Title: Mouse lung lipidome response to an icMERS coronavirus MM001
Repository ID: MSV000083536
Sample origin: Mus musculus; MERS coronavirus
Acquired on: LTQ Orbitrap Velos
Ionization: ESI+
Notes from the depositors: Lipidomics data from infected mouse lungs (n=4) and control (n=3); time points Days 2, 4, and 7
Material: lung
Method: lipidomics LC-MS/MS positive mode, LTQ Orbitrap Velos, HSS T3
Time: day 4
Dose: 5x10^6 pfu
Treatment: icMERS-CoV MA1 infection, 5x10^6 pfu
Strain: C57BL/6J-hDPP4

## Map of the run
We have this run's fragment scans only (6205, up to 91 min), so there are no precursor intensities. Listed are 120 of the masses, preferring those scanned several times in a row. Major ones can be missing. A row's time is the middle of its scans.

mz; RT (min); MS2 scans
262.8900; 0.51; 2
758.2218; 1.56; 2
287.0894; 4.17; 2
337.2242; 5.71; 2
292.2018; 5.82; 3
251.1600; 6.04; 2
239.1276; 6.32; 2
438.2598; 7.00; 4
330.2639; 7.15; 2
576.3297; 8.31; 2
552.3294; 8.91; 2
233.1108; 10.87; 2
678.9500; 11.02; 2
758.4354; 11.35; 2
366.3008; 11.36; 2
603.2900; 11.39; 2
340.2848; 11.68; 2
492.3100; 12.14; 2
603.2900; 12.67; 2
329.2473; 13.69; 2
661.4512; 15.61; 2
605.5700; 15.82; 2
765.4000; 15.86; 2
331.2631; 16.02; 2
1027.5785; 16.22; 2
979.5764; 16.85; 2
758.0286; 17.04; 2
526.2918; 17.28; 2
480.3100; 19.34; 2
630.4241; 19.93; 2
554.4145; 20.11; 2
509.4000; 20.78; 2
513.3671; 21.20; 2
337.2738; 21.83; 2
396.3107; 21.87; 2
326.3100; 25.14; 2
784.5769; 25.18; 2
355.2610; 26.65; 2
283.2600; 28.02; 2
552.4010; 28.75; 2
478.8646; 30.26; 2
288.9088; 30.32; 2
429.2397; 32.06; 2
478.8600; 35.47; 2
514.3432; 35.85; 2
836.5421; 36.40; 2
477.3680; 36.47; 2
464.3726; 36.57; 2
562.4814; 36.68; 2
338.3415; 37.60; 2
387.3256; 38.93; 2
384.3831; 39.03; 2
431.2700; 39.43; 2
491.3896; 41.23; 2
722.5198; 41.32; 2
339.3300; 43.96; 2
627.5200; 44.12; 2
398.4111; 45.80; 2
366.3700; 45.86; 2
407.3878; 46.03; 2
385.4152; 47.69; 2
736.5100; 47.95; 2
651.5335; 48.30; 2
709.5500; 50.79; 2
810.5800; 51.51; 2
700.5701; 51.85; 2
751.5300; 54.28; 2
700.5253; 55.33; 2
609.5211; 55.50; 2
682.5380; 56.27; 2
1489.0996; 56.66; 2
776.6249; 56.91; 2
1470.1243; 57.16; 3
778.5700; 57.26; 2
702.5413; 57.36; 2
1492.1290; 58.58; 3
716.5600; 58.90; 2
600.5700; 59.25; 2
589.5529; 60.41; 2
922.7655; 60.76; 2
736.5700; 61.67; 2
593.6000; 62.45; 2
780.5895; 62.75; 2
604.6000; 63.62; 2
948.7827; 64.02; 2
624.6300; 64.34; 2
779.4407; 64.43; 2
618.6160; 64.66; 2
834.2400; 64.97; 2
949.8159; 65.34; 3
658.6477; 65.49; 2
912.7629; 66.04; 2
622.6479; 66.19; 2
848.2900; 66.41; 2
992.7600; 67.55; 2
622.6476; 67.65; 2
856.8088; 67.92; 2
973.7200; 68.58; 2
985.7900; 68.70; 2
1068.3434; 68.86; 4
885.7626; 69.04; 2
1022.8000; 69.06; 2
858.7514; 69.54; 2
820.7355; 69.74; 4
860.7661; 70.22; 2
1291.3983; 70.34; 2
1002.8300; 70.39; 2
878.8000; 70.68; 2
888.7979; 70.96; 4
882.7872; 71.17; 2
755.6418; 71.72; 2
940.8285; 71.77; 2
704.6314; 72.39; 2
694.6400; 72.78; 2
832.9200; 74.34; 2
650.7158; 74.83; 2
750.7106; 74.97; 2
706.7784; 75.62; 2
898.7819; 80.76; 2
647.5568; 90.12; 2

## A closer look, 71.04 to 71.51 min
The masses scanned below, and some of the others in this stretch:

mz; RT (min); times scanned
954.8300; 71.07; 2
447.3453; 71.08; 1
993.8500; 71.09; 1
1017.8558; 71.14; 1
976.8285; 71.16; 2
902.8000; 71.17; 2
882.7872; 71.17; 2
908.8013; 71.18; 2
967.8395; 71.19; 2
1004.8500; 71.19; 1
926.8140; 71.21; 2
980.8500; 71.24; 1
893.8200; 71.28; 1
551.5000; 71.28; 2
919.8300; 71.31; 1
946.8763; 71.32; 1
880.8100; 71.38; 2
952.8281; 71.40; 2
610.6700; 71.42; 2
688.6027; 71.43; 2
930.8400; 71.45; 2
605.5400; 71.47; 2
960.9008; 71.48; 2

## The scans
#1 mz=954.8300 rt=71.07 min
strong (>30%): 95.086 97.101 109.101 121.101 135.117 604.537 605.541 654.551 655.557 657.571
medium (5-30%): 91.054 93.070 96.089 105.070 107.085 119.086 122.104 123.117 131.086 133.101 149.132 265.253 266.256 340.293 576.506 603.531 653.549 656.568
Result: Low-mass fragments fit 149.132 C11H17+, 135.117 C10H15+, 133.101 C10H13+, 131.086 C10H11+, 123.117 C9H15+, 121.101 C9H13+, 119.086 C9H11+, 109.101 C8H13+, 107.085 C8H11+, 105.070 C8H9+, 97.101 C7H13+, 95.086 C7H11+, 93.070 C7H9+, 91.054 C7H7+. Possible markers: 91.054 (benzyl or tropylium).

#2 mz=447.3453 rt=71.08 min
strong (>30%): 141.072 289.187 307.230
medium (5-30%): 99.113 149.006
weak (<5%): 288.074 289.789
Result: Tentative composition C28H47O4+. Much of the strong signal is not assigned to this ion.

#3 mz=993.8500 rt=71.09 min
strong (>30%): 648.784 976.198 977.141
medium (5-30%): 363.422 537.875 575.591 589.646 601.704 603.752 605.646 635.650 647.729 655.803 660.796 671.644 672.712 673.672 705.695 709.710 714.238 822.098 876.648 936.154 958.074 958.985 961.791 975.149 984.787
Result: Tentative composition C63H113N2O6+. This ion alone may not settle the call.

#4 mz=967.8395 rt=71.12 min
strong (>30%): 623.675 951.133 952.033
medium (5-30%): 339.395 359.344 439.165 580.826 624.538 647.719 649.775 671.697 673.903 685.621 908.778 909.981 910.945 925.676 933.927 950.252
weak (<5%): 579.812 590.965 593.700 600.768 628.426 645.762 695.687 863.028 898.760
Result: Tentative composition C61H111N2O6+. This ion alone may not settle the call.

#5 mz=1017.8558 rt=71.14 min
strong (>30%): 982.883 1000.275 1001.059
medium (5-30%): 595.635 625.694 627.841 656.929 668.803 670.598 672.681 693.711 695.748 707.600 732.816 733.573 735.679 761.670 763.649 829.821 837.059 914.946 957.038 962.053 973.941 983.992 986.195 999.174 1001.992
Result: The ion is C65H113N2O6+. This ion alone may not settle the call.

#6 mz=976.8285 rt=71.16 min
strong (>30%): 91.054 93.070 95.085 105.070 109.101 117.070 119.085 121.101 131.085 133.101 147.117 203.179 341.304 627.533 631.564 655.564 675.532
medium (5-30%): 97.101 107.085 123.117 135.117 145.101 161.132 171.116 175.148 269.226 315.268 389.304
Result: Level 3: TG 60:8 | C63H106O6 | [M+NH4]+.
Peaks: m/z 675.532 C45H71O4+ | m/z 655.564 C43H75O4+ | m/z 631.564 C41H75O4+ | m/z 627.533 C41H71O4+ | m/z 389.304 C25H41O3+ | m/z 341.304 C21H41O3+ | m/z 315.268 C22H35O+ | m/z 269.226 C20H29+ | m/z 203.179 C15H23+ | m/z 175.148 C13H19+ | m/z 171.116 C13H15+ | m/z 161.132 C12H17+ | m/z 147.117 C11H15+ | m/z 145.101 C11H13+ | m/z 135.117 C10H15+ | m/z 133.101 C10H13+ | m/z 131.085 C10H11+ | m/z 123.117 C9H15+ | m/z 121.101 C9H13+ | m/z 119.085 C9H11+ | m/z 117.070 C9H9+ | m/z 109.101 C8H13+ | m/z 107.085 C8H11+ | m/z 105.070 C8H9+ | m/z 97.101 C7H13+ | m/z 95.085 C7H11+ | m/z 93.070 C7H9+ | m/z 91.054 C7H7+

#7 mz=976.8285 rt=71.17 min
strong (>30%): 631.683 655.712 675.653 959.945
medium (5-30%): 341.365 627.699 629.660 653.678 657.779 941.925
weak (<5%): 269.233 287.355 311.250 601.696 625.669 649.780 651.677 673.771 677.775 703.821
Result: Tentative composition C63H110NO6+.

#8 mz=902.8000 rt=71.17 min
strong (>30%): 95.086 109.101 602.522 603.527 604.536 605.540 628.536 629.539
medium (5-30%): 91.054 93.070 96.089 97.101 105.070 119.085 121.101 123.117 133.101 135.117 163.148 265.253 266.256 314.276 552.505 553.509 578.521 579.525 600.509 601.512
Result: Low-mass fragments fit 163.148 C12H19+, 135.117 C10H15+, 133.101 C10H13+, 123.117 C9H15+, 121.101 C9H13+, 119.085 C9H11+, 109.101 C8H13+, 105.070 C8H9+, 97.101 C7H13+, 95.086 C7H11+, 93.070 C7H9+, 91.054 C7H7+.

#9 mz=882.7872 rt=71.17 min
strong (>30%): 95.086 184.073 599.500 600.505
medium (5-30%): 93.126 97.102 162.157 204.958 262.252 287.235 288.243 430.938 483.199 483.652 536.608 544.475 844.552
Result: Low-mass fragments fit 97.102 C7H13+, 95.086 C7H11+.

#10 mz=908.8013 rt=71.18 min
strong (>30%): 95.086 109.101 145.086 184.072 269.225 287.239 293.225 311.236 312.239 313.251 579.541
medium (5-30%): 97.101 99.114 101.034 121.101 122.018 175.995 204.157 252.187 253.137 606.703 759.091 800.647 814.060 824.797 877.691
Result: Low-mass fragments fit 121.101 C9H13+, 109.101 C8H13+, 101.034 C3H5N2O2+, 97.101 C7H13+, 95.086 C7H11+.

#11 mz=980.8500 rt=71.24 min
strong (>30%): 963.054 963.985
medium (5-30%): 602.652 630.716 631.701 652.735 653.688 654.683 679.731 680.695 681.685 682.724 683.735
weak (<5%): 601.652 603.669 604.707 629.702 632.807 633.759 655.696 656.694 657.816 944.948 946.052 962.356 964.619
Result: Tentative composition C63H112NO6+. What was isolated is the M+2 isotope of that ion.

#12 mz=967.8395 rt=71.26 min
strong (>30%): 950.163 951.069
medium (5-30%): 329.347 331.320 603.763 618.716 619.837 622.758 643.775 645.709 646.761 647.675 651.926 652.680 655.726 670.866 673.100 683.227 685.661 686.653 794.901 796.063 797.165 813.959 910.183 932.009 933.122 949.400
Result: Tentative composition C61H111N2O6+. This ion alone may not settle the call.

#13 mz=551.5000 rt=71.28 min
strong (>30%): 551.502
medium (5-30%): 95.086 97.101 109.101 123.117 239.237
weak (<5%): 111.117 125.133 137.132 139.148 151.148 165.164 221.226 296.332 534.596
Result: The ion is C35H67O4+. Likely class: Glycerolipids.
Peaks: m/z 551.502 precursor | m/z 239.237 C16H31O+ | m/z 221.226 C16H29+ | m/z 165.164 C12H21+ | m/z 151.148 C11H19+ | m/z 139.148 C10H19+ | m/z 137.132 C10H17+ | m/z 125.133 C9H17+ | m/z 123.117 C9H15+ | m/z 111.117 C8H15+ | m/z 109.101 C8H13+ | m/z 97.101 C7H13+ | m/z 95.086 C7H11+

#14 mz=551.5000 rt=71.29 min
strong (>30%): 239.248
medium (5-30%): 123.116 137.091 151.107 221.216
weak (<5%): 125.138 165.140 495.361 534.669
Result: The ion is C35H67O4+. This scan alone may not settle the call.

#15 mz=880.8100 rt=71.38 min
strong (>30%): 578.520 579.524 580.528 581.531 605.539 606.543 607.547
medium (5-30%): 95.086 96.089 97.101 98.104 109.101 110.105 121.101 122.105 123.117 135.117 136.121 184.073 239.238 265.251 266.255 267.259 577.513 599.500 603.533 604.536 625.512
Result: Low-mass fragments fit 135.117 C10H15+, 123.117 C9H15+, 121.101 C9H13+, 109.101 C8H13+, 97.101 C7H13+, 95.086 C7H11+.

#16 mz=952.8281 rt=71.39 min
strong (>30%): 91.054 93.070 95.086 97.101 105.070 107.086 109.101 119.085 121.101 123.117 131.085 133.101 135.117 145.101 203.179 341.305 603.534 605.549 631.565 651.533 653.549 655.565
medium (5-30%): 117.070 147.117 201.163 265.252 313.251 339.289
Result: Level 3: TG 58:6 | C61H106O6 | [M+NH4]+. Only the total of carbons and double bonds is known.
Peaks: m/z 655.565 C43H75O4+ | m/z 653.549 C43H73O4+ | m/z 651.533 C43H71O4+ | m/z 631.565 C41H75O4+ | m/z 605.549 C39H73O4+ | m/z 603.534 C39H71O4+ | m/z 341.305 C21H41O3+ | m/z 339.289 C21H39O3+ | m/z 313.251 C22H33O+ | m/z 265.252 C18H33O+ | m/z 203.179 C15H23+ | m/z 201.163 C15H21+ | m/z 147.117 C11H15+ | m/z 145.101 C11H13+ | m/z 135.117 C10H15+ | m/z 133.101 C10H13+ | m/z 131.085 C10H11+ | m/z 123.117 C9H15+ | m/z 121.101 C9H13+ | m/z 119.085 C9H11+ | m/z 117.070 C9H9+ | m/z 109.101 C8H13+ | m/z 107.086 C8H11+ | m/z 105.070 C8H9+ | m/z 97.101 C7H13+ | m/z 95.086 C7H11+ | m/z 93.070 C7H9+ | m/z 91.054 C7H7+

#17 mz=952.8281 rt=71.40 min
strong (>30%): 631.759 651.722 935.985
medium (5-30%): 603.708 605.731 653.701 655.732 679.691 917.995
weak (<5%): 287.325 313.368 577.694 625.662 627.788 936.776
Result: Tentative composition C61H110NO6+.

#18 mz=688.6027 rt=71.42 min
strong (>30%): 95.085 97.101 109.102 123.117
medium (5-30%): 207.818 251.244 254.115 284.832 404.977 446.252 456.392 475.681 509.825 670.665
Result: Tentative composition C47H78NO2+.
Peaks: m/z 123.117 C9H15+ | m/z 109.102 C8H13+ | m/z 97.101 C7H13+ | m/z 95.085 C7H11+

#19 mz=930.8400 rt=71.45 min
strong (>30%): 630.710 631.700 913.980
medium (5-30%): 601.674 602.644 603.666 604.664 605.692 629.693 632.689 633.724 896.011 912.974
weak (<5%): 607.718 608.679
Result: Tentative composition C59H110NO6+. What was isolated is the M+2 isotope of that ion.

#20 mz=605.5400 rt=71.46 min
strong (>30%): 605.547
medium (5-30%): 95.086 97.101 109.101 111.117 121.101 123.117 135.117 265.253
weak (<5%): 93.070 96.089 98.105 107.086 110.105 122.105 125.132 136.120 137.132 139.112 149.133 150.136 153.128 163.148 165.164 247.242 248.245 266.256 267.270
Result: Low-mass fragments fit 165.164 C12H21+, 163.148 C12H19+, 149.133 C11H17+, 137.132 C10H17+, 135.117 C10H15+, 125.132 C9H17+, 123.117 C9H15+, 121.101 C9H13+, 111.117 C8H15+, 109.101 C8H13+, 107.086 C8H11+, 97.101 C7H13+, 95.086 C7H11+, 93.070 C7H9+. Candidate ion formulas, none certain: C41H69N2O+, score 0.17.

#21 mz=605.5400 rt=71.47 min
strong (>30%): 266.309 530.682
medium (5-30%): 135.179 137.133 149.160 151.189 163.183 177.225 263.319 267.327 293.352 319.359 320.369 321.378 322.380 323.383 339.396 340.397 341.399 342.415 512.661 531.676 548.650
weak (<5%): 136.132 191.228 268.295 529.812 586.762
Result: Tentative composition C39H71O4+. What was isolated is the M+2 isotope of that ion.

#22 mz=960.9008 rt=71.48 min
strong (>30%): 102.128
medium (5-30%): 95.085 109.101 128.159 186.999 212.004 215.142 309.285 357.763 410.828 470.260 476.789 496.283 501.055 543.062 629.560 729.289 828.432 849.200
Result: Low-mass fragments fit 109.101 C8H13+, 102.128 C6H16N+, 95.085 C7H11+.

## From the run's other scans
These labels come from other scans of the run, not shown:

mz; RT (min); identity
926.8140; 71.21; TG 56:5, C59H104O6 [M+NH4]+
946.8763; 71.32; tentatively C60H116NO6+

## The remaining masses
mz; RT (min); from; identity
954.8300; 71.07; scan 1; unassigned
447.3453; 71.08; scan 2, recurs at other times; tentatively C28H47O4+ (the spectrum may be mixed) (perhaps background, or a peak's tail)
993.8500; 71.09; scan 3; tentatively C63H113N2O6+
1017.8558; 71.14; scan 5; probably C65H113N2O6+
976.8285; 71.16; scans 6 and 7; TG 60:8, C63H106O6 [M+NH4]+
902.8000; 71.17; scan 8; unassigned
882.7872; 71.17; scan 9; unassigned
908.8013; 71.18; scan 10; unassigned
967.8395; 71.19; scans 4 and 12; tentatively C61H111N2O6+
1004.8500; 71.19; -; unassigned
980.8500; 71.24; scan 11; perhaps an isotope peak of C63H112NO6+
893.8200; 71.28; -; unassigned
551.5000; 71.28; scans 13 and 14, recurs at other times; C35H67O4+ (perhaps background, or a peak's tail)
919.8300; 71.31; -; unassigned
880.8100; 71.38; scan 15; unassigned
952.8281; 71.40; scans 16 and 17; TG 58:6, C61H106O6 [M+NH4]+
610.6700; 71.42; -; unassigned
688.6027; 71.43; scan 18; tentatively C47H78NO2+
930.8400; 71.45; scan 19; perhaps an isotope peak of C59H110NO6+
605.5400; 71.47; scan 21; perhaps an isotope peak of C39H71O4+
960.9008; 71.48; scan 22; unassigned